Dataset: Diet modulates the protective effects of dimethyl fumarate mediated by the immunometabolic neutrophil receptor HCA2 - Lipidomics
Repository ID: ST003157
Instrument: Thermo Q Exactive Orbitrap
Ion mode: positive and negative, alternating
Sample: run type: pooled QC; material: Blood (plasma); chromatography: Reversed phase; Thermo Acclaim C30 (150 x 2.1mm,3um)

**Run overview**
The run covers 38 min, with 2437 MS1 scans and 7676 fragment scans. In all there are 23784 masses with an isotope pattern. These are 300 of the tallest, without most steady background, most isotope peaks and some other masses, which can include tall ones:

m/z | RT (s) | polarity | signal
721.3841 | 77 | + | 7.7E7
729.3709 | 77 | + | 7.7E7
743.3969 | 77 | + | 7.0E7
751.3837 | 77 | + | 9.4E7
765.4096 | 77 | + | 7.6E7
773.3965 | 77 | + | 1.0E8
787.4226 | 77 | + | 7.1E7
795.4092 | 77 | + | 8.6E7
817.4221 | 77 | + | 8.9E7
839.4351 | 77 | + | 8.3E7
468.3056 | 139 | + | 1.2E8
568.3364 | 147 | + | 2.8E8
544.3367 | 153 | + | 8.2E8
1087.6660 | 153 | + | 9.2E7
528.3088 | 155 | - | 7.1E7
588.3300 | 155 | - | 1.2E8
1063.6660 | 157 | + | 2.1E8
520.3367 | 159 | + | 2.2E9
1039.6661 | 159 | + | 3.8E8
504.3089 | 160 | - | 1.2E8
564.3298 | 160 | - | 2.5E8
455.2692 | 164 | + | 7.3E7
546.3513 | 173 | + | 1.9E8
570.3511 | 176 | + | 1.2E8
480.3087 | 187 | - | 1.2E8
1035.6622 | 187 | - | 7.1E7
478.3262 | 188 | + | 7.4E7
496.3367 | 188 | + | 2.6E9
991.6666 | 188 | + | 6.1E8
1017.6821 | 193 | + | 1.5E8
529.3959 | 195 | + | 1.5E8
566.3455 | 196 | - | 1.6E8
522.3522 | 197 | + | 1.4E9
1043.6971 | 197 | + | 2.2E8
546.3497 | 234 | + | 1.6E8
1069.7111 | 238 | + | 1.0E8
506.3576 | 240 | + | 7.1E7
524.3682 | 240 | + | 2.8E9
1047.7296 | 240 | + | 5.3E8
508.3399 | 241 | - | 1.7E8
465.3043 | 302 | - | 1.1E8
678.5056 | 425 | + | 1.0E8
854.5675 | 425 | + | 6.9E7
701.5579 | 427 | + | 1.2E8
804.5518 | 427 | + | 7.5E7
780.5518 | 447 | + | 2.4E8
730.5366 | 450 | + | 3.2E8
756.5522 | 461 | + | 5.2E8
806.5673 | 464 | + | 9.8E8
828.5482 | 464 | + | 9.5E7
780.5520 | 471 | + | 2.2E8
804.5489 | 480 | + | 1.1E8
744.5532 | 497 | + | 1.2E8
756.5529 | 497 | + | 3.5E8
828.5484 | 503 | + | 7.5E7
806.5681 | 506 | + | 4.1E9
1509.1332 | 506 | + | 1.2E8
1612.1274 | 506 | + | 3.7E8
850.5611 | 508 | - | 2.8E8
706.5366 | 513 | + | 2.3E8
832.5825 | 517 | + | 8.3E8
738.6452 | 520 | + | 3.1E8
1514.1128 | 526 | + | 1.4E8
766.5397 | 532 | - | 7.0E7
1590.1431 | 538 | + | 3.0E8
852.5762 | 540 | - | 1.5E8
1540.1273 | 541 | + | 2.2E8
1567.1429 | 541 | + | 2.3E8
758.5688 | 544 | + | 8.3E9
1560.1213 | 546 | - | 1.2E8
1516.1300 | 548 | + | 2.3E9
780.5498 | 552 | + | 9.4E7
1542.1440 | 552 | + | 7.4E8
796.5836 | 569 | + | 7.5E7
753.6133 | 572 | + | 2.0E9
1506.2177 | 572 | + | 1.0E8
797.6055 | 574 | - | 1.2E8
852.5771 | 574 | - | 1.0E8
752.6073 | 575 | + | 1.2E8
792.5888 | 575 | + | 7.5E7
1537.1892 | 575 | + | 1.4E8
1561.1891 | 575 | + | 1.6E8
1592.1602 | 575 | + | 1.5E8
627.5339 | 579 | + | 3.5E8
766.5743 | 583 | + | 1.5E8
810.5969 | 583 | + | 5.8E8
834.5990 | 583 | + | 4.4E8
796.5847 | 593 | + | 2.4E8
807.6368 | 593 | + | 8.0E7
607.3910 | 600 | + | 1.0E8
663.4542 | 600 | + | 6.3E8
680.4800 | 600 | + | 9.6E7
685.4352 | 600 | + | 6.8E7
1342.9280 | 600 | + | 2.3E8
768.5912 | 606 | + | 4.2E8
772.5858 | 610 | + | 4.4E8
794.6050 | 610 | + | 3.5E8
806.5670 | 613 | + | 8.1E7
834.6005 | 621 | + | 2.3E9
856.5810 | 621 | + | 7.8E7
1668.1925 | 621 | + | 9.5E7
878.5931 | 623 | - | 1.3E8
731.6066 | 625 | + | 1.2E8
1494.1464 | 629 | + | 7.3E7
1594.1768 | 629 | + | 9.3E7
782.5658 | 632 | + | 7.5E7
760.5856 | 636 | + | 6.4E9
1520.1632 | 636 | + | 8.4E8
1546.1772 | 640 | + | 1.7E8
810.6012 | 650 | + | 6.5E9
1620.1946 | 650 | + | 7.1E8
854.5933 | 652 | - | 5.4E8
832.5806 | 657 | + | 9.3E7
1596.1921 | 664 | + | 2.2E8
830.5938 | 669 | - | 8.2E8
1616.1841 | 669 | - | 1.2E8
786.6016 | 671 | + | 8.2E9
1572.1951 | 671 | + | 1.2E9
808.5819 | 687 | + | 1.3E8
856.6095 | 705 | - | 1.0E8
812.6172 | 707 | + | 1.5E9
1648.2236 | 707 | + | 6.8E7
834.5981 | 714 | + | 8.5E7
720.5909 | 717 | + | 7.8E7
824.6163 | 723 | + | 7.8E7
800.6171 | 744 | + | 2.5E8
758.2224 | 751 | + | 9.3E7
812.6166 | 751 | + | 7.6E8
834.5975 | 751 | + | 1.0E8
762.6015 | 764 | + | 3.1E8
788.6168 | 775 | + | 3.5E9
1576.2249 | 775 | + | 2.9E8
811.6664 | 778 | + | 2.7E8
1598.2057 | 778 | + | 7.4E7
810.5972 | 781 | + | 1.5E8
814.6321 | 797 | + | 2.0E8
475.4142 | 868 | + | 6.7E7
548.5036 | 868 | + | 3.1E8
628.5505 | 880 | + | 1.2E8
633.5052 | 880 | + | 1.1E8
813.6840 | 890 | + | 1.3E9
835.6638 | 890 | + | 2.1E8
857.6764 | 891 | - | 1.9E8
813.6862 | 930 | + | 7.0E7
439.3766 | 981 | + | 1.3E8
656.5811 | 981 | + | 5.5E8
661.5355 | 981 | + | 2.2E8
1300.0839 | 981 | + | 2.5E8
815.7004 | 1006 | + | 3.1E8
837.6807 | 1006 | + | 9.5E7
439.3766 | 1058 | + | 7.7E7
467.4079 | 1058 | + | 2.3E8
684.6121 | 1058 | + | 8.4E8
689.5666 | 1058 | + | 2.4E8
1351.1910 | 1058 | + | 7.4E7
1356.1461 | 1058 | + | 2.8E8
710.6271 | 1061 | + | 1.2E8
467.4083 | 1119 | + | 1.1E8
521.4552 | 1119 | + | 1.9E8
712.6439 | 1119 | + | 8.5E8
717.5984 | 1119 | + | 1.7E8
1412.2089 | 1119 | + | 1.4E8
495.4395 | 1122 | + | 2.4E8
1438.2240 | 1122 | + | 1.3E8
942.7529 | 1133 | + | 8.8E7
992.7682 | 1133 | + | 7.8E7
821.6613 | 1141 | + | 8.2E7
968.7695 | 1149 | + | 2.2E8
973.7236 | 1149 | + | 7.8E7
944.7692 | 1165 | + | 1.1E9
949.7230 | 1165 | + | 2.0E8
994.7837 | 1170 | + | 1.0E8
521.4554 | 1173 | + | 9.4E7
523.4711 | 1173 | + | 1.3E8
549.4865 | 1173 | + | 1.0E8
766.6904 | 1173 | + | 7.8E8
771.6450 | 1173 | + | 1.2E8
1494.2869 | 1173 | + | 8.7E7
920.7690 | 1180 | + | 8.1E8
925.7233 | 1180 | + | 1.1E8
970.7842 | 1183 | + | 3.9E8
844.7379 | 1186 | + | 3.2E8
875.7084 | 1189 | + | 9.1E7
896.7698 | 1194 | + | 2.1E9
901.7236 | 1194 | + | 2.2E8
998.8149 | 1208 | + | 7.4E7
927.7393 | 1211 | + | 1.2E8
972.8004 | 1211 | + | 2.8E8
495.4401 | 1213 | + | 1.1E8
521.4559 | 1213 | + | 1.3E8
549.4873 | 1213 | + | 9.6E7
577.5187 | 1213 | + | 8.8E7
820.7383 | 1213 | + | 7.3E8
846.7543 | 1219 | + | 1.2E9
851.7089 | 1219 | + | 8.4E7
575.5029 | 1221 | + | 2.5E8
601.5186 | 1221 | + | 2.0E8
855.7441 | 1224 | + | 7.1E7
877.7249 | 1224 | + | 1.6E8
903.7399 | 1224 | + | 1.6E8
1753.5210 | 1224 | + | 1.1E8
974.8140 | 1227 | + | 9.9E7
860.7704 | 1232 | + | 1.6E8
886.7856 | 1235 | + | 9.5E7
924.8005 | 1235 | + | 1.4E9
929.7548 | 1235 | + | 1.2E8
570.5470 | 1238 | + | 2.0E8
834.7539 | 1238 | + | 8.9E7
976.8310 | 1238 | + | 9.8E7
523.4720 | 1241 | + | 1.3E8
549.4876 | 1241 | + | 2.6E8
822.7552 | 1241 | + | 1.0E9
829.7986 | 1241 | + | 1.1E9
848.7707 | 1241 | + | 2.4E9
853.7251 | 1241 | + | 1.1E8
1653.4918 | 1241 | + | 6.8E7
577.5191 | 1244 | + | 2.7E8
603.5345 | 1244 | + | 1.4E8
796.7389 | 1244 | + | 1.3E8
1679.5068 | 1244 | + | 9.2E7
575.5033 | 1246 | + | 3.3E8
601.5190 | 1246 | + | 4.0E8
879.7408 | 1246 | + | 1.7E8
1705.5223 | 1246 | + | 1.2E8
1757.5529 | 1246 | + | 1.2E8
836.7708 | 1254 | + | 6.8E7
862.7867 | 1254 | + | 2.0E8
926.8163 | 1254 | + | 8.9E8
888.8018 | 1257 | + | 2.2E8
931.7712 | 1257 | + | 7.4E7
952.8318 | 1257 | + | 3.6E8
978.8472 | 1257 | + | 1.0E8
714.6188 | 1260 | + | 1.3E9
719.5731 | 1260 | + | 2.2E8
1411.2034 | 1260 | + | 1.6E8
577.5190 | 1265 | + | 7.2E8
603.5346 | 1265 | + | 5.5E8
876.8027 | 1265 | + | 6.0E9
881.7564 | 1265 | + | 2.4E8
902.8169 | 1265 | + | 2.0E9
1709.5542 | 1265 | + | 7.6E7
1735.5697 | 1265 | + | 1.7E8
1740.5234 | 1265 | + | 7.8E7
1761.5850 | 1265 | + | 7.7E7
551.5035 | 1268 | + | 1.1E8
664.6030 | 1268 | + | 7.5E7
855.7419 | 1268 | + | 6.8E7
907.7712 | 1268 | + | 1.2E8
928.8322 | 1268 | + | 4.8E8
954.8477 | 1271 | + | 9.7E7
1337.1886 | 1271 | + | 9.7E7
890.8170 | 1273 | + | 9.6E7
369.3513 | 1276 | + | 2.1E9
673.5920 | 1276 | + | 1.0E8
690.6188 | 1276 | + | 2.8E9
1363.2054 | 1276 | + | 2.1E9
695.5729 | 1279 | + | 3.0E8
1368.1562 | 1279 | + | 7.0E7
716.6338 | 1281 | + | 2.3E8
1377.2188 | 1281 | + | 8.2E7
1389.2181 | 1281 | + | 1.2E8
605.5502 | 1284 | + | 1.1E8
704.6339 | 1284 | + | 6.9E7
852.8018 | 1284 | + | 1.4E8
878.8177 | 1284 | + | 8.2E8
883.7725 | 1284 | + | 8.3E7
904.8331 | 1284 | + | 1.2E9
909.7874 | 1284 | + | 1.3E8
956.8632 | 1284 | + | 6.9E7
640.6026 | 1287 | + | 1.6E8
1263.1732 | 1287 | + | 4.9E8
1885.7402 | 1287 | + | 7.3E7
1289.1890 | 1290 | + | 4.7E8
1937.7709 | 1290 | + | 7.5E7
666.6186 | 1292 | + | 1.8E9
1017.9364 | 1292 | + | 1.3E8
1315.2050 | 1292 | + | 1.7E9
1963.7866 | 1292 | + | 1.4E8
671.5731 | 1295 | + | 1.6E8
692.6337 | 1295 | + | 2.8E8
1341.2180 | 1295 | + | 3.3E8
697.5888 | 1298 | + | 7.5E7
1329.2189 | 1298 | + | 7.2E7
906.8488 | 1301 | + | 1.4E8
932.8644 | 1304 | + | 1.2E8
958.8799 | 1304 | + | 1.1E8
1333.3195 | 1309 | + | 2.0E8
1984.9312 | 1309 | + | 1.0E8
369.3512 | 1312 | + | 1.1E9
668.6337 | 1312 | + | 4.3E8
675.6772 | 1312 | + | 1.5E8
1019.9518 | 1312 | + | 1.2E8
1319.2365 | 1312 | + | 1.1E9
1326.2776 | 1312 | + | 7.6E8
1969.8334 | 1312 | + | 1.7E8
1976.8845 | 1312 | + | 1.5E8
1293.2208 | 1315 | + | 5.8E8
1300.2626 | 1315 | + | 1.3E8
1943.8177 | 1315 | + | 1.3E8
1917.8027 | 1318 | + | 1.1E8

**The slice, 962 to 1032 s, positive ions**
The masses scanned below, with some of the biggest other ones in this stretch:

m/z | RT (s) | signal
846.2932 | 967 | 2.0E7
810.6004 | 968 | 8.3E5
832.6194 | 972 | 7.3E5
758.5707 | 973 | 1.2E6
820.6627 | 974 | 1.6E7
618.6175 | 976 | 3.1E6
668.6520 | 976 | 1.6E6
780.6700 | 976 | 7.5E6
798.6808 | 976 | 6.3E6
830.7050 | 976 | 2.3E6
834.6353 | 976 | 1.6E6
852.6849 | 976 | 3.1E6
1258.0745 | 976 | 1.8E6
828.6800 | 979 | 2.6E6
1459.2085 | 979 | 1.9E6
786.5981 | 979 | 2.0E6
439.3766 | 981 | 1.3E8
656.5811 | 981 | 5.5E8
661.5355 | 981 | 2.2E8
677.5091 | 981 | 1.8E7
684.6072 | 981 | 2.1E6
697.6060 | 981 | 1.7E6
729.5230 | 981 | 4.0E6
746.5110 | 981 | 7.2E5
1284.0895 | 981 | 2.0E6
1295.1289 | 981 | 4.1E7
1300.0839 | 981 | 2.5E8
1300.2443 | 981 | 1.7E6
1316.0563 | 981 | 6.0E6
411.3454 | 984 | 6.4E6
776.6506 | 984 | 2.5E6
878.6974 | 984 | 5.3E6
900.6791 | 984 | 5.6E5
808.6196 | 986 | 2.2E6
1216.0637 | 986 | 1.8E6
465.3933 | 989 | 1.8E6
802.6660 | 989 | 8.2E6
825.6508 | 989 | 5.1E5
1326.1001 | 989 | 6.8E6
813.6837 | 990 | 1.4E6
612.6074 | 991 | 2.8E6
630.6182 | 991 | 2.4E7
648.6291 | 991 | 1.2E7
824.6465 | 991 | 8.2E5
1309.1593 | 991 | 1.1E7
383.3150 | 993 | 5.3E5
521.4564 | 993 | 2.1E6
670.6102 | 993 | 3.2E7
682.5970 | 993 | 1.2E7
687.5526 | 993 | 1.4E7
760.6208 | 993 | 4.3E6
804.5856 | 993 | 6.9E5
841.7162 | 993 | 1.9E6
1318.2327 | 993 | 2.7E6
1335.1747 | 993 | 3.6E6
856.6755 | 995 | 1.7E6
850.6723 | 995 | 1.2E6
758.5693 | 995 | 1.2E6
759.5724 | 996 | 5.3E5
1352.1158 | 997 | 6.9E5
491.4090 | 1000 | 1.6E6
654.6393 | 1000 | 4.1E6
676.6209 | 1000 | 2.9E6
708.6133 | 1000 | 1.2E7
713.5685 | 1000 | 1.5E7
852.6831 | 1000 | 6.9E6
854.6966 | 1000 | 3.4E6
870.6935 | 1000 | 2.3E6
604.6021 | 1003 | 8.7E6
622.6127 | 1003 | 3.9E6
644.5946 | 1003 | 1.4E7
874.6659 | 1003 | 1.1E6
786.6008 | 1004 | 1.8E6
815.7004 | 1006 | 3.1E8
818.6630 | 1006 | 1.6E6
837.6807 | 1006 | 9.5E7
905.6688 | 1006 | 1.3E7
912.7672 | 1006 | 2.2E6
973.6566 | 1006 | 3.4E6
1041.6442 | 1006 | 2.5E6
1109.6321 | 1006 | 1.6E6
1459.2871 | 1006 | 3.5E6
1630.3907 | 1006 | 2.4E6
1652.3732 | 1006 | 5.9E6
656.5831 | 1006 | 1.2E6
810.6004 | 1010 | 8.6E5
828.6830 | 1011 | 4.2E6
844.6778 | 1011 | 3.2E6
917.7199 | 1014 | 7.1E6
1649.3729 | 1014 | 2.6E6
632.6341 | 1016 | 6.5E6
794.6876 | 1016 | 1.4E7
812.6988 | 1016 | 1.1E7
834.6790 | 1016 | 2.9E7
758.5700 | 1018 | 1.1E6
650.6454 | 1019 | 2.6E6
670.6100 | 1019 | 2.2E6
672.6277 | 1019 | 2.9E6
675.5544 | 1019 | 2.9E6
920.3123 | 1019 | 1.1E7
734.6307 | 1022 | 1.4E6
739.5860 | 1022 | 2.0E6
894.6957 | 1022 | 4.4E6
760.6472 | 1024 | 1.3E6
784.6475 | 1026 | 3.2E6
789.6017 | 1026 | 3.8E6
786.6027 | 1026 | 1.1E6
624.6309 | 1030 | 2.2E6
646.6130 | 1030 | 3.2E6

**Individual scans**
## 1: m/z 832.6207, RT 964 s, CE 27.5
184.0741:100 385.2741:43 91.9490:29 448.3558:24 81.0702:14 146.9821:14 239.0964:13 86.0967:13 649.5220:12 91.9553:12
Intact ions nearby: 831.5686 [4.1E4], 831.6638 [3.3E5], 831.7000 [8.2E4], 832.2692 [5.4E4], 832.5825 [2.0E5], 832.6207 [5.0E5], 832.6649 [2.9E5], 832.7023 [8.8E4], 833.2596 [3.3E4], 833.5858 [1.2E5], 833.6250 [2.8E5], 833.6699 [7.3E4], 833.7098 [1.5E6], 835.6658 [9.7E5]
Ion formula C49H87NO7P+; adduct and structure open. Class: Glycerophospholipids.
Peak formulas, by exact mass: 81.0702 C6H9+ | 86.0967 C5H12N+ | 184.0741 C5H15NO4P+

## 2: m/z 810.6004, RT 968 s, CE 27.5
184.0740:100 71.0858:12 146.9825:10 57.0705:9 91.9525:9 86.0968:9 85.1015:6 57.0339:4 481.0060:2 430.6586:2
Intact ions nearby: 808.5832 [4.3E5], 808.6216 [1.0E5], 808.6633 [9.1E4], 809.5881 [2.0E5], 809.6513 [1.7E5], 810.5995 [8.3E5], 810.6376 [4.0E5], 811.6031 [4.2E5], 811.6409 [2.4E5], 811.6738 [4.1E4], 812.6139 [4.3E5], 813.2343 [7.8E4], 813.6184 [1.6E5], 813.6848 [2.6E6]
C46H85NO8P+; most likely C46H84NO8P as [M+H]+. No structure assigned.
Peak formulas, by exact mass: 57.0339 C3H5O+ | 57.0705 C4H9+ | 71.0858 C5H11+ | 85.1015 C6H13+ | 86.0968 C5H12N+ | 184.0740 C5H15NO4P+

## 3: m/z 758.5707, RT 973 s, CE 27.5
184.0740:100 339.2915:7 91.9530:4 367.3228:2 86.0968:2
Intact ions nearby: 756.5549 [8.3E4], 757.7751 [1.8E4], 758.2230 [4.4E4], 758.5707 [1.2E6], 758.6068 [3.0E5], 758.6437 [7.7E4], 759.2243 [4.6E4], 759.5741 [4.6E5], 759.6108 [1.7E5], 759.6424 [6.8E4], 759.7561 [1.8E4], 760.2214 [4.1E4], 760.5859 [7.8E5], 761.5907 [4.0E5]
phosphatidylcholine; PC 34:2; C42H80NO8P; [M+H]+.
Peak formulas, by exact mass: 184.0740 C5H15NO4P+ | 339.2915 C21H39O3+

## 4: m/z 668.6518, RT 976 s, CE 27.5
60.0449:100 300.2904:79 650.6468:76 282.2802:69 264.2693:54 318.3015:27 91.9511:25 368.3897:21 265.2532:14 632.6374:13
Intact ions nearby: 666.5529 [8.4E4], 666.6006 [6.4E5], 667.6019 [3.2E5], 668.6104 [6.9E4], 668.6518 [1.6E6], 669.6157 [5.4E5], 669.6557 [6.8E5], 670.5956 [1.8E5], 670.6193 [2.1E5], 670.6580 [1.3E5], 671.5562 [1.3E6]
C42H86NO4+; most likely C42H85NO4 as [M+H]+. No structure assigned.
Peak formulas, by exact mass: 60.0449 C2H6NO+ | 264.2693 C18H34N+ | 265.2532 C18H33O+ | 282.2802 C18H36NO+ | 300.2904 C18H38NO2+ | 318.3015 C18H40NO3+ | 368.3897 C24H50NO+ | 632.6374 C42H82NO2+ | 650.6468 C42H84NO3+

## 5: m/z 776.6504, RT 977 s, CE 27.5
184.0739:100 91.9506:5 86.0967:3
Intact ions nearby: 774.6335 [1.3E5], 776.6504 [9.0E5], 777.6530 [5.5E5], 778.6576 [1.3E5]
Lipid PC O-36:0 (C44H90NO7P, [M+H]+); chains and positions are not fixed.
Peak formulas, by exact mass: 184.0739 C5H15NO4P+

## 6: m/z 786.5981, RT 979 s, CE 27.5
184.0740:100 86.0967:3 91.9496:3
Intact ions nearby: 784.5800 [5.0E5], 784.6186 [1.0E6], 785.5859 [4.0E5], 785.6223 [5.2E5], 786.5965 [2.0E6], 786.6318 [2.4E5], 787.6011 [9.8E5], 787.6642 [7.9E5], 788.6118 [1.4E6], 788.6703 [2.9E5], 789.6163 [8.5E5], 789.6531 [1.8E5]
phosphatidylcholine; PC 36:2; C44H84NO8P; [M+H]+.
Peak formulas, by exact mass: 184.0740 C5H15NO4P+

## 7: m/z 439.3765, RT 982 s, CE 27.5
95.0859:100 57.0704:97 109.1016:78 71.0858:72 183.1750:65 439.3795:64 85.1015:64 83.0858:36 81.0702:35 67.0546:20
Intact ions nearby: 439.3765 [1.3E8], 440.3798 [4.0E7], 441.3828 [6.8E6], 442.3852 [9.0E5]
Ion formula C27H51O4+; adduct and structure open. Possibly formed in the source.
Peak formulas, by exact mass: 57.0704 C4H9+ | 67.0546 C5H7+ | 71.0858 C5H11+ | 81.0702 C6H9+ | 83.0858 C6H11+ | 85.1015 C6H13+ | 95.0859 C7H11+ | 109.1016 C8H13+ | 183.1750 C12H23O+ | 439.3795 C27H51O4+ (precursor)

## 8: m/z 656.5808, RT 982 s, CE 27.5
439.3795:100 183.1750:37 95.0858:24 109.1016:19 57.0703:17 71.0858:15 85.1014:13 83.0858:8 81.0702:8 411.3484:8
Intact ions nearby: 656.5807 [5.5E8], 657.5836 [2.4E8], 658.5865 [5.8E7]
Level 3: TG 36:0 | C39H74O6 | [M+NH4]+.
Peak formulas, by exact mass: 57.0703 C4H9+ | 71.0858 C5H11+ | 81.0702 C6H9+ | 83.0858 C6H11+ | 85.1014 C6H13+ | 95.0858 C7H11+ | 109.1016 C8H13+ | 183.1750 C12H23O+ | 411.3484 C25H47O4+ | 439.3795 C27H51O4+

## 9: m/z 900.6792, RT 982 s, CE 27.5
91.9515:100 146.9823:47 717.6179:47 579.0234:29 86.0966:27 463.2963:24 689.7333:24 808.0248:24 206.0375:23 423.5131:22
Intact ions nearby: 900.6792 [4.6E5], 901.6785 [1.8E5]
Best ion formula, uncertain: C52H96NNaO7P+. This ion alone may not settle the call. Much of the strong signal is not assigned to this ion.

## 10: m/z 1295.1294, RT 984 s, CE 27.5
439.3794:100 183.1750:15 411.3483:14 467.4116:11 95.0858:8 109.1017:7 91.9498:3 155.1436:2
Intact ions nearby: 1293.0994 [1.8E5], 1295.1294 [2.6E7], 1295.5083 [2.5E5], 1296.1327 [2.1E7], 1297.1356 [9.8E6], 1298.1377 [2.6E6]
Elutes with scan 8, and the two masses fit one molecule, C39H74O6, as [M+NH4]+ there and [2M+NH4]+ here. So this ion is probably C78H152NO12+.
Peak formulas, by exact mass: 95.0858 C7H11+ | 109.1017 C8H13+ | 183.1750 C12H23O+ | 411.3483 C25H47O4+ | 439.3794 C27H51O4+ | 467.4116 C29H55O4+

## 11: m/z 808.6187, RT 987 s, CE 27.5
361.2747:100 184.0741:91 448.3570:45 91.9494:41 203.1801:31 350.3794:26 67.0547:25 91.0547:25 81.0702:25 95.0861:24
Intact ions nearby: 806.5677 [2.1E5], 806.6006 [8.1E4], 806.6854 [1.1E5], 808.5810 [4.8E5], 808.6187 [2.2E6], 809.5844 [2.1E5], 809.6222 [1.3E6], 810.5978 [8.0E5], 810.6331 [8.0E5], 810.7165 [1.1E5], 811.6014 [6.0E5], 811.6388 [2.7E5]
Lipid PE O-42:5 (C47H86NO7P, [M+H]+); chains and positions are not fixed.
Peak formulas, by exact mass: 67.0547 C5H7+ | 81.0702 C6H9+ | 91.0547 C7H7+ | 95.0861 C7H11+ | 184.0741 C5H15NO4P+ | 203.1801 C15H23+ | 350.3794 C24H48N+ | 361.2747 C23H37O3+ | 448.3570 C24H51NO4P+

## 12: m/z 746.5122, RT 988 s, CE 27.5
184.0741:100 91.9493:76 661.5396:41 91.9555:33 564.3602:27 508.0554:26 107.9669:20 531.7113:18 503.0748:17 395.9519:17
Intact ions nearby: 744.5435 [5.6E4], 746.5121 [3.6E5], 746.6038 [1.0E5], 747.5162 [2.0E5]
Level 4: C43H73NO7P+.
Peak formulas, by exact mass: 184.0741 C5H15NO4P+

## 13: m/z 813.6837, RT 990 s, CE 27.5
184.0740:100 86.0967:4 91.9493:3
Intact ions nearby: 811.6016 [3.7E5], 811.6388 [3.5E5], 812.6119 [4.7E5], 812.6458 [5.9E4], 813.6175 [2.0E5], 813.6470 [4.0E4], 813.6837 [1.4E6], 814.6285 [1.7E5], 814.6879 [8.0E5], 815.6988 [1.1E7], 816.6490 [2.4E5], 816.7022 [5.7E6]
sphingomyelin; SM 42:2;O2; C47H93N2O6P; [M+H]+.
Peak formulas, by exact mass: 86.0967 C5H12N+ | 184.0740 C5H15NO4P+

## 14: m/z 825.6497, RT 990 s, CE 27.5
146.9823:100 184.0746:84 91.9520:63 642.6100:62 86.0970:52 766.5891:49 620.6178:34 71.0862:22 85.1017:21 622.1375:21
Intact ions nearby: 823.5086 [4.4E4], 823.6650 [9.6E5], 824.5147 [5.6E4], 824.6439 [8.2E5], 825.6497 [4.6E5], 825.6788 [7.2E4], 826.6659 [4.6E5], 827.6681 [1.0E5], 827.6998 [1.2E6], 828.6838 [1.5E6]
Ion formula C47H90N2O7P+; adduct and structure open. This ion alone may not settle the call.
Peak formulas, by exact mass: 71.0862 C5H11+ | 85.1017 C6H13+ | 86.0970 C5H12N+ | 184.0746 C5H15NO4P+ | 620.6178 C44H78N+

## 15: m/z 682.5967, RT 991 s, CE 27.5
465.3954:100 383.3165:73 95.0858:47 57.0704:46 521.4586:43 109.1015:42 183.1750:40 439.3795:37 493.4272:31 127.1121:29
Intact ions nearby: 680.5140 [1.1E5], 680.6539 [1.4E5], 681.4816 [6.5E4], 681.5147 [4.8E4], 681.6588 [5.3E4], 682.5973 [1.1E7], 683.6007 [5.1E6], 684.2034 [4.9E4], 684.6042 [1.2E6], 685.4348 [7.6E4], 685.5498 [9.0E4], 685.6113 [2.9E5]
[M+NH4]+ of TG 38:1, C41H76O6 (rule-based lipid annotation).
Peak formulas, by exact mass: 57.0704 C4H9+ | 95.0858 C7H11+ | 109.1015 C8H13+ | 127.1121 C8H15O+ | 183.1750 C12H23O+ | 383.3165 C23H43O4+ | 439.3795 C27H51O4+ | 465.3954 C29H53O4+ | 493.4272 C31H57O4+ | 521.4586 C33H61O4+

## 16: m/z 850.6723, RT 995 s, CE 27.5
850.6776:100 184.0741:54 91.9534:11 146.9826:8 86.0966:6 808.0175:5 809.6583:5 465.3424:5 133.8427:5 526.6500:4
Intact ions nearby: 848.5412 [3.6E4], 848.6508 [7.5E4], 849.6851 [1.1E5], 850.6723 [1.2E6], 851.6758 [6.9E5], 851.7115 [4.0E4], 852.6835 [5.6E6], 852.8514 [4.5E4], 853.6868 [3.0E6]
Tentatively the lipid PC O-42:5 (C50H92NO7P, [M+H]+).
Peak formulas, by exact mass: 86.0966 C5H12N+ | 184.0741 C5H15NO4P+ | 850.6776 C50H93NO7P+ (precursor)

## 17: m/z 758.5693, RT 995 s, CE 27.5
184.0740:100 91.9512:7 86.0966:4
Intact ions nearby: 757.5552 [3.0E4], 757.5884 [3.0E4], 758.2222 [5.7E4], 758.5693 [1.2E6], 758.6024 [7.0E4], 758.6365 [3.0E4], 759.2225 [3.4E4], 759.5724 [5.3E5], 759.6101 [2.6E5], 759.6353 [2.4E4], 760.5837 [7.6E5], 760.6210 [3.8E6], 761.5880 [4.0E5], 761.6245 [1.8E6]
Fragments are those of a phosphatidylcholine. Mass fits PC 34:2, C42H80NO8P, as [M+H]+. Sum composition; the individual chains are not resolved.
Peak formulas, by exact mass: 184.0740 C5H15NO4P+

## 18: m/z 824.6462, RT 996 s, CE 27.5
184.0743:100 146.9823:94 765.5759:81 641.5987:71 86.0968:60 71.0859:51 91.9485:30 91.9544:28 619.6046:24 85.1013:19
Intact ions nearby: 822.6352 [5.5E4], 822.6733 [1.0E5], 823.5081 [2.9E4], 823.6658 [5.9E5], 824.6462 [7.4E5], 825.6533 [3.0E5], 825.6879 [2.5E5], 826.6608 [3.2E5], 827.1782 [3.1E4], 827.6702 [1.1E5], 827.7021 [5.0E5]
Best ion formula, uncertain: C46H92NNaO7P+. This ion alone may not settle the call.
Peak formulas, by exact mass: 71.0859 C5H11+ | 85.1013 C6H13+ | 86.0968 C5H12N+ | 146.9823 C2H5NaO4P+ | 765.5759 C43H83NaO7P+

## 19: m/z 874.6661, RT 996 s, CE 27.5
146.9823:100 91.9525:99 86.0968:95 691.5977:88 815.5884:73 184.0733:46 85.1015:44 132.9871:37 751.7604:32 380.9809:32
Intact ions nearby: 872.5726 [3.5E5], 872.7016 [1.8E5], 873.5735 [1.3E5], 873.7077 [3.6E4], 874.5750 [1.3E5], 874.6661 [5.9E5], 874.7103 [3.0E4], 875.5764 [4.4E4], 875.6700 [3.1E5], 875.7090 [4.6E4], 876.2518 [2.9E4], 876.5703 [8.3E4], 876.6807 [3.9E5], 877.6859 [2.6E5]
Probably PC O-42:4, C50H94NO7P, as [M+Na]+. A better scan would help confirm this.
Peak formulas, by exact mass: 85.1015 C6H13+ | 86.0968 C5H12N+ | 146.9823 C2H5NaO4P+ | 815.5884 C47H85NaO7P+

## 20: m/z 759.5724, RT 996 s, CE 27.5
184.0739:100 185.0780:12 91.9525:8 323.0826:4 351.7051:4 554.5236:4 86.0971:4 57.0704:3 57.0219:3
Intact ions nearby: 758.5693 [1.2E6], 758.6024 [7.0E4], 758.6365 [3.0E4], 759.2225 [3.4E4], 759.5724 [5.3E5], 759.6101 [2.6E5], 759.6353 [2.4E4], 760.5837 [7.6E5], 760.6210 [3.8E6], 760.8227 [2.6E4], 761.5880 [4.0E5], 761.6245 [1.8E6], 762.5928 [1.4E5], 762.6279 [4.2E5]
Probably PC 34:2, C42H80NO8P, as [M+H]+. What was isolated is the M+1 isotope of that ion.

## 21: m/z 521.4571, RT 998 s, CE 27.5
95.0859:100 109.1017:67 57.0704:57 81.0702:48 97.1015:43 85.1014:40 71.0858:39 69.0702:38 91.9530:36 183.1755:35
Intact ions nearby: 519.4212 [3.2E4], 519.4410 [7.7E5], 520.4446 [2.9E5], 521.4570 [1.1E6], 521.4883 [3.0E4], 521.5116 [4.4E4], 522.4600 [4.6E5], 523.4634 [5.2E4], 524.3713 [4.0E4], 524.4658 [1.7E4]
By mass alone: 109.1017 C8H13+, 97.1015 C7H13+, 95.0859 C7H11+, 85.1014 C6H13+, 81.0702 C6H9+, 71.0858 C5H11+, 69.0702 C5H9+, 57.0704 C4H9+.

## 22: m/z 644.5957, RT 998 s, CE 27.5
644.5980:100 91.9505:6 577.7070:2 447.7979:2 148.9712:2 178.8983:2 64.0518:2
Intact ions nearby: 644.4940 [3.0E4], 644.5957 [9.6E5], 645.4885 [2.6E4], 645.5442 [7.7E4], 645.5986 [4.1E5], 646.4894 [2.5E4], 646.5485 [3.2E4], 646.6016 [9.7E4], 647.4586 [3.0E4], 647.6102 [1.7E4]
Likely inorganic or metal-containing ion.

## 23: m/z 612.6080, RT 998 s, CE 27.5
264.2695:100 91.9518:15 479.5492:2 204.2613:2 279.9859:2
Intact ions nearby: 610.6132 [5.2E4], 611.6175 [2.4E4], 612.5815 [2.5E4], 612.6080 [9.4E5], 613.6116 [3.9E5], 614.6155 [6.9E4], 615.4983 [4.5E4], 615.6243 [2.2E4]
Tentatively the lipid Cer 42:2;O2 (C42H81NO3, [M+H-2H2O]+). This ion alone may not settle the call.
Peak formulas, by exact mass: 264.2695 C18H34N+

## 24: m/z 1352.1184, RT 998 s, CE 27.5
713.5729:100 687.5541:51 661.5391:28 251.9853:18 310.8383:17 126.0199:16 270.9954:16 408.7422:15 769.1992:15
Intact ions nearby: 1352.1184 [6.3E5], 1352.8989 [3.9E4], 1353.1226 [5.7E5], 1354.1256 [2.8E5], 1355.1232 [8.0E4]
Appears at about the same time as scan 15, and together they fit one molecule, C41H76O6, as [M+NH4]+ there and [2M+Na]+ here. So this ion is probably C82H152NaO12+.

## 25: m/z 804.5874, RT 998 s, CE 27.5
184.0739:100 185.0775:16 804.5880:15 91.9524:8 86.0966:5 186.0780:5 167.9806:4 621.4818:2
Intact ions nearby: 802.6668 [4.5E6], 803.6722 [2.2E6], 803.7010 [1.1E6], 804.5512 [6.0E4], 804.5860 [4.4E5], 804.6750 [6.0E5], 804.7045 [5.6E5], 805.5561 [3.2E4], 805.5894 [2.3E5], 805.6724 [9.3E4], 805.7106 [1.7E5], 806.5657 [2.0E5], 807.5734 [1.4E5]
Ion formula C47H83NO7P+; adduct and structure open.
Peak formulas, by exact mass: 86.0966 C5H12N+ | 184.0739 C5H15NO4P+ | 804.5880 C47H83NO7P+ (precursor)

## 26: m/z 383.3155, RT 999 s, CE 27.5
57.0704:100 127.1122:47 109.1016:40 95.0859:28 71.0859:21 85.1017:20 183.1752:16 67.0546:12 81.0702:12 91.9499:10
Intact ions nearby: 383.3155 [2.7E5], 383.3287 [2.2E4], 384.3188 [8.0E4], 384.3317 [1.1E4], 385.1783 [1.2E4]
Appears at about the same time as scan 15, whose fragments include this mass, so it may be a piece formed before the scan. Without that clue: Best ion formula, uncertain: C23H43O4+.
Peak formulas, by exact mass: 57.0704 C4H9+ | 67.0546 C5H7+ | 71.0859 C5H11+ | 81.0702 C6H9+ | 85.1017 C6H13+ | 95.0859 C7H11+ | 109.1016 C8H13+ | 127.1122 C8H15O+ | 183.1752 C12H23O+

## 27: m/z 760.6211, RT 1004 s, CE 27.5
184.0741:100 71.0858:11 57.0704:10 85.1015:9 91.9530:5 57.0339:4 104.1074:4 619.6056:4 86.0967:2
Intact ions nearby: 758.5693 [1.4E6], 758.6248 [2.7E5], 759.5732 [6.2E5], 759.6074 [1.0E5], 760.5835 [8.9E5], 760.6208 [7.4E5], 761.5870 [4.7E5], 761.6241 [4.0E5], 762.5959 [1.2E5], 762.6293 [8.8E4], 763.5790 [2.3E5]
Lipid PE O-38:1 (C43H86NO7P, [M+H]+); chains and positions are not fixed.
Peak formulas, by exact mass: 57.0339 C3H5O+ | 57.0704 C4H9+ | 71.0858 C5H11+ | 85.1015 C6H13+ | 104.1074 C5H14NO+ | 184.0741 C5H15NO4P+

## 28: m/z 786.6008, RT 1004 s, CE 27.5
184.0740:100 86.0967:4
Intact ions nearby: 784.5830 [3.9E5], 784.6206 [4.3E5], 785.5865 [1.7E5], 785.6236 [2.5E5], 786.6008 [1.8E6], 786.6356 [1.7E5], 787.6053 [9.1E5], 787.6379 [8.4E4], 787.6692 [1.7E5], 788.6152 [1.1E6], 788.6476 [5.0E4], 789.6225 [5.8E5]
phosphatidylcholine; PC 36:2; C44H84NO8P; [M+H]+.
Peak formulas, by exact mass: 86.0967 C5H12N+ | 184.0740 C5H15NO4P+

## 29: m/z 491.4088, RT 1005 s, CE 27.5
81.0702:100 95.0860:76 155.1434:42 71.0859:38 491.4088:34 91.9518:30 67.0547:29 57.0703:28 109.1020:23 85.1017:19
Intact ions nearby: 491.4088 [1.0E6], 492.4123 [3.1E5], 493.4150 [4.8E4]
Ion formula C31H55O4+; adduct and structure open.
Peak formulas, by exact mass: 57.0703 C4H9+ | 67.0547 C5H7+ | 71.0859 C5H11+ | 81.0702 C6H9+ | 85.1017 C6H13+ | 95.0860 C7H11+ | 109.1020 C8H13+ | 155.1434 C10H19O+ | 491.4088 C31H55O4+ (precursor)

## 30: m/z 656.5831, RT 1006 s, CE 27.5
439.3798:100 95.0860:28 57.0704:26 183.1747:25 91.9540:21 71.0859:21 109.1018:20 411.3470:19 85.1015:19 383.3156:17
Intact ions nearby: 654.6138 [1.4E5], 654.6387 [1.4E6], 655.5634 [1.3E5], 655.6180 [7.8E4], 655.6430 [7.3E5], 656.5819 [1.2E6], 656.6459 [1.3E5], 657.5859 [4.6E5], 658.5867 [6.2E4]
Ion formula C39H78NO6+; adduct and structure open.
Peak formulas, by exact mass: 57.0704 C4H9+ | 71.0859 C5H11+ | 85.1015 C6H13+ | 95.0860 C7H11+ | 109.1018 C8H13+ | 183.1747 C12H23O+ | 383.3156 C23H43O4+ | 411.3470 C25H47O4+ | 439.3798 C27H51O4+

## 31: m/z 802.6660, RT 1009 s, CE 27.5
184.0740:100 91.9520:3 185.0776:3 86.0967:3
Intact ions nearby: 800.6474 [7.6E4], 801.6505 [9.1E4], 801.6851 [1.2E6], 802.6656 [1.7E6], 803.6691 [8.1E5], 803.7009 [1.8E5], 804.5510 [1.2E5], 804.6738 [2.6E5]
Lipid: PC O-38:1 (C46H92NO7P, [M+H]+).
Peak formulas, by exact mass: 184.0740 C5H15NO4P+

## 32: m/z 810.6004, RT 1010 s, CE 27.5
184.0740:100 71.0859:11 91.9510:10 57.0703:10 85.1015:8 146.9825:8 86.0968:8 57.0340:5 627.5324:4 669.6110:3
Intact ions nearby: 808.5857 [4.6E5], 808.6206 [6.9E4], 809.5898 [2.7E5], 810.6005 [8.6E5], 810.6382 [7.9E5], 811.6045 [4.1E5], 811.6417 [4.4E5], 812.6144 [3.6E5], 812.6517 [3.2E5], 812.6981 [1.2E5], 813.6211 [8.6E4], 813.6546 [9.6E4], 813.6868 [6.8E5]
C46H85NO8P+; most likely C46H84NO8P as [M+H]+. No structure assigned.
Peak formulas, by exact mass: 57.0340 C3H5O+ | 57.0703 C4H9+ | 71.0859 C5H11+ | 85.1015 C6H13+ | 86.0968 C5H12N+ | 184.0740 C5H15NO4P+

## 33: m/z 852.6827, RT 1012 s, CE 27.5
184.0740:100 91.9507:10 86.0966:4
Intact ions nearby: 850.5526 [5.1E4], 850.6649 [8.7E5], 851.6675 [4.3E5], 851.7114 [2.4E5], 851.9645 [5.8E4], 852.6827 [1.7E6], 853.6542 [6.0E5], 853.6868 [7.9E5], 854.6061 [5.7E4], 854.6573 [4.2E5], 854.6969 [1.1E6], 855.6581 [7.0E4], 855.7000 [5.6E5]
This mass peaks at the same time as that of scan 19, and the two masses fit one molecule, C50H94NO7P, as [M+Na]+ there and [M+H]+ here. [M+H]+ of PC O-42:4, C50H94NO7P (rule-based lipid annotation).
Peak formulas, by exact mass: 184.0740 C5H15NO4P+

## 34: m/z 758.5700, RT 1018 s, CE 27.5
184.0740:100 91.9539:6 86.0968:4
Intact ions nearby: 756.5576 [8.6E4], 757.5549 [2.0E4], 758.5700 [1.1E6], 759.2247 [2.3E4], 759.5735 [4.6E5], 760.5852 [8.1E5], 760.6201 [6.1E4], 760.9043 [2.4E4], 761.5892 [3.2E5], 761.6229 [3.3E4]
Lipid: PC 34:2 (C42H80NO8P, [M+H]+). Sum composition; the individual chains are not resolved.
Peak formulas, by exact mass: 86.0968 C5H12N+ | 184.0740 C5H15NO4P+

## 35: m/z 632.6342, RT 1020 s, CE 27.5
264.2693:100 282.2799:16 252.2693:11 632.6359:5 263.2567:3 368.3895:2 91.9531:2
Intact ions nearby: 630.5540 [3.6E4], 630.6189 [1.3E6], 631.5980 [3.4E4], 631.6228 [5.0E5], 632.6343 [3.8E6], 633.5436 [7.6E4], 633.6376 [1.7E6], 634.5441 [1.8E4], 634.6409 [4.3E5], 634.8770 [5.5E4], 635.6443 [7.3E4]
Ion formula C42H82NO2+; adduct and structure open.
Peak formulas, by exact mass: 252.2693 C17H34N+ | 264.2693 C18H34N+ | 282.2799 C18H36NO+ | 632.6359 C42H82NO2+ (precursor)

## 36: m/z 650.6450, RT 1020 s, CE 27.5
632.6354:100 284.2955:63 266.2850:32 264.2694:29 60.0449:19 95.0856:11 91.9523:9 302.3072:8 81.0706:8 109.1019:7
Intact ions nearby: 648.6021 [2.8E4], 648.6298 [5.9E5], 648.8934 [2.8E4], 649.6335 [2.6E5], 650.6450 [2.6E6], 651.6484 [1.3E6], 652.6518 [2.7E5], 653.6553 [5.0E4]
C42H84NO3+; most likely C42H83NO3 as [M+H]+. No structure assigned. Class: Sphingolipids.
Peak formulas, by exact mass: 60.0449 C2H6NO+ | 81.0706 C6H9+ | 95.0856 C7H11+ | 109.1019 C8H13+ | 264.2694 C18H34N+ | 266.2850 C18H36N+ | 284.2955 C18H38NO+ | 302.3072 C18H40NO2+ | 632.6354 C42H82NO2+

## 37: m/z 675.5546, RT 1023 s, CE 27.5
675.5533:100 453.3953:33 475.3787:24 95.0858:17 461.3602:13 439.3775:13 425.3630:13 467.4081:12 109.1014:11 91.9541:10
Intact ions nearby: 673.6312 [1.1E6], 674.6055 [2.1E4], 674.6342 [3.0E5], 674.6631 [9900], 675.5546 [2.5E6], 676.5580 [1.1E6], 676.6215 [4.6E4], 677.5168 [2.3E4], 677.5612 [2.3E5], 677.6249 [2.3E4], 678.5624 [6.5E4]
Best ion formula, uncertain: C40H76NaO6+.
Peak formulas, by exact mass: 95.0858 C7H11+ | 109.1014 C8H13+ | 461.3602 C27H50NaO4+ | 475.3787 C28H52NaO4+ | 675.5533 C40H76NaO6+ (precursor)

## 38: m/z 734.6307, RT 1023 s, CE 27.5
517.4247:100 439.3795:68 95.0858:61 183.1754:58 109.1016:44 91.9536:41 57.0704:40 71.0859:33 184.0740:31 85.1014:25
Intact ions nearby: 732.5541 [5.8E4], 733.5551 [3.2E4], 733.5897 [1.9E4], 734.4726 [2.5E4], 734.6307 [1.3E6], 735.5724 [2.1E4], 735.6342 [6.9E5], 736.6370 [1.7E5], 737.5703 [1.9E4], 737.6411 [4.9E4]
Lipid: TG 42:3 (C45H80O6, [M+NH4]+).
Peak formulas, by exact mass: 57.0704 C4H9+ | 71.0859 C5H11+ | 85.1014 C6H13+ | 95.0858 C7H11+ | 109.1016 C8H13+ | 183.1754 C12H23O+ | 439.3795 C27H51O4+ | 517.4247 C33H57O4+

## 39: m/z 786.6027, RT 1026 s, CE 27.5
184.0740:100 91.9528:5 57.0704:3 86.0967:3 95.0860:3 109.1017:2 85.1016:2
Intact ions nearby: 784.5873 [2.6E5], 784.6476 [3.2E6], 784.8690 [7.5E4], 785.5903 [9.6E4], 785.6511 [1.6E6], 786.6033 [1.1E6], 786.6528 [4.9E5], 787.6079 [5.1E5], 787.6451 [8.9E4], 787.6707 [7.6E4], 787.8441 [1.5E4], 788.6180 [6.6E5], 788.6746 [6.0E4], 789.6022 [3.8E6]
PC 36:2, C44H84NO8P, [M+H]+; phosphatidylcholine by its class-specific fragments.
Peak formulas, by exact mass: 184.0740 C5H15NO4P+

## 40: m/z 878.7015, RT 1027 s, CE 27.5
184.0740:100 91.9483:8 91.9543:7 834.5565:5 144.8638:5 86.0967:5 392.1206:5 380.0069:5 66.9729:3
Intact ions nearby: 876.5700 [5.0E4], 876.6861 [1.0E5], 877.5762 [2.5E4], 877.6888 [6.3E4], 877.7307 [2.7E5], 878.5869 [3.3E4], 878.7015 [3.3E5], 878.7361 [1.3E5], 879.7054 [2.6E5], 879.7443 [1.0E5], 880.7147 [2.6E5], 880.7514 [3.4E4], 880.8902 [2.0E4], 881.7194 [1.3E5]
[M+H]+ of PC O-44:5, C52H96NO7P (rule-based lipid annotation).
Peak formulas, by exact mass: 86.0967 C5H12N+ | 184.0740 C5H15NO4P+

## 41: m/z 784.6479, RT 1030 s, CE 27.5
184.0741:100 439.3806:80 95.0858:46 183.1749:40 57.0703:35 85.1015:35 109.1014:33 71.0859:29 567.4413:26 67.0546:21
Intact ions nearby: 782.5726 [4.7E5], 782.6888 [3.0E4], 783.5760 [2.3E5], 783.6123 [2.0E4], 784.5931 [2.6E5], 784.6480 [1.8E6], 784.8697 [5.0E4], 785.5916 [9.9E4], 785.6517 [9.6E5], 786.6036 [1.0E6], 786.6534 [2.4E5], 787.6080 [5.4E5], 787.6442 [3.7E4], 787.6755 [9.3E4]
Level 3: TG 46:6 | C49H82O6 | [M+NH4]+.
Peak formulas, by exact mass: 57.0703 C4H9+ | 67.0546 C5H7+ | 71.0859 C5H11+ | 85.1015 C6H13+ | 95.0858 C7H11+ | 109.1014 C8H13+ | 183.1749 C12H23O+ | 439.3806 C27H51O4+ | 567.4413 C37H59O4+

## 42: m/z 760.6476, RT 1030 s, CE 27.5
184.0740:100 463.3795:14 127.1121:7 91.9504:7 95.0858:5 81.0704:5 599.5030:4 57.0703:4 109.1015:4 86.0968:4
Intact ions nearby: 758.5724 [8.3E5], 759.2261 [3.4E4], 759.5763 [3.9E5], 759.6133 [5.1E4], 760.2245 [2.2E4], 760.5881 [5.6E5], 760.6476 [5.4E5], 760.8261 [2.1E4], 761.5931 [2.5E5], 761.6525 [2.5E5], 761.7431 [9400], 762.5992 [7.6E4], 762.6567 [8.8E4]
By mass alone: 95.0858 C7H11+, 81.0704 C6H9+. The spectrum may be mixed.

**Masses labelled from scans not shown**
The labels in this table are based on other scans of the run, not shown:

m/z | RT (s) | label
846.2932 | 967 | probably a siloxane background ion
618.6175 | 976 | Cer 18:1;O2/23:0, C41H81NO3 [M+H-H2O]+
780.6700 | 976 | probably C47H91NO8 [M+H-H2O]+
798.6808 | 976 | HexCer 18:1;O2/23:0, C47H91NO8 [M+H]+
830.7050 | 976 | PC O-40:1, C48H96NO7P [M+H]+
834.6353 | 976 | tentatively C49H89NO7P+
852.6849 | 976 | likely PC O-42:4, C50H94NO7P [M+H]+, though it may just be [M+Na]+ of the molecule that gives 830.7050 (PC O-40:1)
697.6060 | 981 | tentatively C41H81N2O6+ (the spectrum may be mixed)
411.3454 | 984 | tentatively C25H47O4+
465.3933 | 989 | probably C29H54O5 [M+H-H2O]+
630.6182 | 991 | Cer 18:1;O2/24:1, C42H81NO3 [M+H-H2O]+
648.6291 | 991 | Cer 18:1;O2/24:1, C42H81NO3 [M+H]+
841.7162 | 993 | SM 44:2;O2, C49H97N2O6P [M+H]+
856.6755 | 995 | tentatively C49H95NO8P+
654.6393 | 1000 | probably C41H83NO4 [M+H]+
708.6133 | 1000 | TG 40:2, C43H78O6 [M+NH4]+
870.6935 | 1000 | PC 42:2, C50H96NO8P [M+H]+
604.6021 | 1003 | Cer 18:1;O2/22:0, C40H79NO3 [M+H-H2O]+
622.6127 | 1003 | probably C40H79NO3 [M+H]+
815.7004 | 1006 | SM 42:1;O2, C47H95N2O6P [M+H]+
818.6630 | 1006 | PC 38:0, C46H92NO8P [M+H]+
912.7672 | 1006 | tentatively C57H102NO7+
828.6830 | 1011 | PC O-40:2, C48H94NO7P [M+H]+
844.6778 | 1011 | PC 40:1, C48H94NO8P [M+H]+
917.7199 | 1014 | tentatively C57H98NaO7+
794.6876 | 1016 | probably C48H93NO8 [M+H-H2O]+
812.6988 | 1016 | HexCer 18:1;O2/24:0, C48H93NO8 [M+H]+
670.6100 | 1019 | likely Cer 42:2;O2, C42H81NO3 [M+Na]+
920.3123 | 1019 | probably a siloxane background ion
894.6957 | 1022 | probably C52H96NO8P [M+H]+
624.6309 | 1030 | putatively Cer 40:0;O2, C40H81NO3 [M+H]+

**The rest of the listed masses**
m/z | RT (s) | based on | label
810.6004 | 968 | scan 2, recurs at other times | probably C46H84NO8P [M+H]+ (perhaps background, or a peak's tail)
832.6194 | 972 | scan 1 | C49H87NO7P+
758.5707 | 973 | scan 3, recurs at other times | PC 34:2, C42H80NO8P [M+H]+ (perhaps background, or a peak's tail)
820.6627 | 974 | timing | probably [M+Na]+ of the molecule that gives 798.6808 (HexCer 18:1;O2/23:0)
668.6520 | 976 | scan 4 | probably C42H85NO4 [M+H]+
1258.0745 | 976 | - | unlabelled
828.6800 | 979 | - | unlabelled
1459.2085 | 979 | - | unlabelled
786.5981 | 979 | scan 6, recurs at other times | PC 36:2, C44H84NO8P [M+H]+ (perhaps background, or a peak's tail)
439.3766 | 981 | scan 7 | C27H51O4+
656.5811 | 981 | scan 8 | TG 36:0, C39H74O6 [M+NH4]+
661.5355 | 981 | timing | probably [M+Na]+ of the molecule that gives 656.5811 (TG 36:0)
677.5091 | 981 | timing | probably [M+K]+ of the molecule that gives 656.5811 (TG 36:0)
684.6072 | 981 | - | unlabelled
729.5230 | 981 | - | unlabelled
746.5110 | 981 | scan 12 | C43H73NO7P+
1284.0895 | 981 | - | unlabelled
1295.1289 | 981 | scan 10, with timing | probably [2M+NH4]+ of the molecule that gives 656.5811 (TG 36:0)
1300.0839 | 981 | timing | probably [2M+Na]+ of the molecule that gives 656.5811 (TG 36:0)
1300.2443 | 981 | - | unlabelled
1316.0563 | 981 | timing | probably [2M+K]+ of the molecule that gives 656.5811 (TG 36:0)
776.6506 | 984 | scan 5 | PC O-36:0, C44H90NO7P [M+H]+
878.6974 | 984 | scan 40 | PC O-44:5, C52H96NO7P [M+H]+
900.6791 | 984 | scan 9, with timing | probably [M+Na]+ of the molecule that gives 878.6974 (PC O-44:5)
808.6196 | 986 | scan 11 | PE O-42:5, C47H86NO7P [M+H]+
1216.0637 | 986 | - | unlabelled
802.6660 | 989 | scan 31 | PC O-38:1, C46H92NO7P [M+H]+
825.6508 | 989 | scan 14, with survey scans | probably an isotope peak of 824.6465, and not the ion that its scan alone suggests
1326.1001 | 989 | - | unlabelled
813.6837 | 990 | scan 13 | SM 42:2;O2, C47H93N2O6P [M+H]+
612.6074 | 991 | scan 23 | tentatively Cer 42:2;O2, C42H81NO3 [M+H-2H2O]+
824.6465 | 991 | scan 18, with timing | probably [M+Na]+ of the molecule that gives 802.6660 (PC O-38:1)
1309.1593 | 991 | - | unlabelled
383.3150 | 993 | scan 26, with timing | C23H43O4+, probably an in-source fragment of the molecule that gives 682.5970 (TG 38:1)
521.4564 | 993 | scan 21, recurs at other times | unlabelled (perhaps background, or a peak's tail)
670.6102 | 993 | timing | probably [M+Na]+ of the molecule that gives 648.6291 (Cer 18:1;O2/24:1)
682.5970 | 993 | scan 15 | TG 38:1, C41H76O6 [M+NH4]+
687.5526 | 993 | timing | probably [M+Na]+ of the molecule that gives 682.5970 (TG 38:1)
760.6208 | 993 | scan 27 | PE O-38:1, C43H86NO7P [M+H]+
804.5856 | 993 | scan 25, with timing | C47H83NO7P+, though it may just be [M+2Na-H]+ of the molecule that gives 760.6208 (PE O-38:1)
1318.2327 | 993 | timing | probably [2M+Na]+ of the molecule that gives 648.6291 (Cer 18:1;O2/24:1)
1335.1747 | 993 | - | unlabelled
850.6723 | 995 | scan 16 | tentatively PC O-42:5, C50H92NO7P [M+H]+
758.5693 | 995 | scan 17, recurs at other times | PC 34:2, C42H80NO8P [M+H]+ (perhaps background, or a peak's tail)
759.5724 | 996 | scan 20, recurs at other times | perhaps an isotope peak of C42H81NO8P+ (perhaps background, or a peak's tail)
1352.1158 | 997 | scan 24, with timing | probably [2M+Na]+ of the molecule that gives 682.5970 (TG 38:1)
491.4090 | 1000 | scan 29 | C31H55O4+
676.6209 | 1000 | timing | probably [M+Na]+ of the molecule that gives 654.6393 (C41H83NO4)
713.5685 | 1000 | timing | probably [M+Na]+ of the molecule that gives 708.6133 (TG 40:2)
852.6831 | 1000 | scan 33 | PC O-42:4, C50H94NO7P [M+H]+
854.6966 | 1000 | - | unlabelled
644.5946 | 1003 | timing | probably [M+Na]+ of the molecule that gives 622.6127 (C40H79NO3)
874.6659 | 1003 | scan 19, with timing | probably [M+Na]+ of the molecule that gives 852.6831 (PC O-42:4)
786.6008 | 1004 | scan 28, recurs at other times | PC 36:2, C44H84NO8P [M+H]+ (perhaps background, or a peak's tail)
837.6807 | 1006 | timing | probably [M+Na]+ of the molecule that gives 815.7004 (SM 42:1;O2)
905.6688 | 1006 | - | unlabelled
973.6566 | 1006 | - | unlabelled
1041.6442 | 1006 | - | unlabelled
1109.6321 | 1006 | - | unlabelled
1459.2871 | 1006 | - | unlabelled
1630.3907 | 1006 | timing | probably [2M+H]+ of the molecule that gives 815.7004 (SM 42:1;O2)
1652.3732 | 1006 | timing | probably [2M+Na]+ of the molecule that gives 815.7004 (SM 42:1;O2)
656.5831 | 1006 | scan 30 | C39H78NO6+
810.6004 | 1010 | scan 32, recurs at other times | probably C46H84NO8P [M+H]+ (perhaps background, or a peak's tail)
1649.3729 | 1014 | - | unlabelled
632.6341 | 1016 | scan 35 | C42H82NO2+
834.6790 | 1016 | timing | probably [M+Na]+ of the molecule that gives 812.6988 (HexCer 18:1;O2/24:0)
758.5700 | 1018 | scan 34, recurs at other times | PC 34:2, C42H80NO8P [M+H]+ (perhaps background, or a peak's tail)
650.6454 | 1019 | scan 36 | probably C42H83NO3 [M+H]+
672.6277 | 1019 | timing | probably [M+Na]+ of the molecule that gives 650.6454 (C42H83NO3)
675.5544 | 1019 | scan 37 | tentatively C40H76NaO6+
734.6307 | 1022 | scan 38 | TG 42:3, C45H80O6 [M+NH4]+
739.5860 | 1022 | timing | probably [M+Na]+ of the molecule that gives 734.6307 (TG 42:3)
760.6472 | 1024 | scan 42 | unlabelled
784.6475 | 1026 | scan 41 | TG 46:6, C49H82O6 [M+NH4]+
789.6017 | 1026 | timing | probably [M+Na]+ of the molecule that gives 784.6475 (TG 46:6)
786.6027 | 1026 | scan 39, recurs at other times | PC 36:2, C44H84NO8P [M+H]+ (perhaps background, or a peak's tail)
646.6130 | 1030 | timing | probably [M+Na]+ of the molecule that gives 624.6309 (putatively Cer 40:0;O2)

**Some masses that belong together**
- At 976 s, 2 masses probably come from one molecule, HexCer 18:1;O2/23:0 (C47H91NO8): 798.6808 [M+H]+ and 820.6627 [M+Na]+.
- At 981 s, 6 masses probably come from one molecule, TG 36:0 (C39H74O6): 656.5811 [M+NH4]+, 661.5355 [M+Na]+, 677.5091 [M+K]+, 1300.0839 [2M+Na]+, 1295.1289 [2M+NH4]+ and 1316.0563 [2M+K]+.
- At 984 s, 2 masses probably come from one molecule, PC O-44:5 (C52H96NO7P): 878.6974 [M+H]+ and 900.6791 [M+Na]+.
- At 989 s, 2 masses probably come from one molecule, PC O-38:1 (C46H92NO7P): 802.6660 [M+H]+ and 824.6465 [M+Na]+.
- At 991 s, 3 masses probably come from one molecule, Cer 18:1;O2/24:1 (C42H81NO3): 648.6291 [M+H]+, 670.6102 [M+Na]+ and 1318.2327 [2M+Na]+.
- At 993 s, 4 masses probably come from one molecule, TG 38:1 (C41H76O6): 682.5970 [M+NH4]+, 687.5526 [M+Na]+, 1352.1158 [2M+Na]+ and 383.3150 fragment.
- At 1000 s, 2 masses probably come from one molecule, PC O-42:4 (C50H94NO7P): 852.6831 [M+H]+ and 874.6659 [M+Na]+.
- At 1000 s, 2 masses probably come from one molecule, TG 40:2 (C43H78O6): 708.6133 [M+NH4]+ and 713.5685 [M+Na]+.
- At 1000 s, 2 masses probably come from one molecule, C41H83NO4: 654.6393 [M+H]+ and 676.6209 [M+Na]+.
- At 1003 s, 2 masses probably come from one molecule, C40H79NO3: 622.6127 [M+H]+ and 644.5946 [M+Na]+.
- At 1006 s, 4 masses probably come from one molecule, SM 42:1;O2 (C47H95N2O6P): 815.7004 [M+H]+, 837.6807 [M+Na]+, 1630.3907 [2M+H]+ and 1652.3732 [2M+Na]+.
- At 1016 s, 2 masses probably come from one molecule, HexCer 18:1;O2/24:0 (C48H93NO8): 812.6988 [M+H]+ and 834.6790 [M+Na]+.
- At 1019 s, 2 masses probably come from one molecule, C42H83NO3: 650.6454 [M+H]+ and 672.6277 [M+Na]+.
- At 1022 s, 2 masses probably come from one molecule, TG 42:3 (C45H80O6): 734.6307 [M+NH4]+ and 739.5860 [M+Na]+.
- At 1026 s, 2 masses probably come from one molecule, TG 46:6 (C49H82O6): 784.6475 [M+NH4]+ and 789.6017 [M+Na]+.
- At 1030 s, 2 masses probably come from one molecule, putatively Cer 40:0;O2 (C40H81NO3): 624.6309 [M+H]+ and 646.6130 [M+Na]+.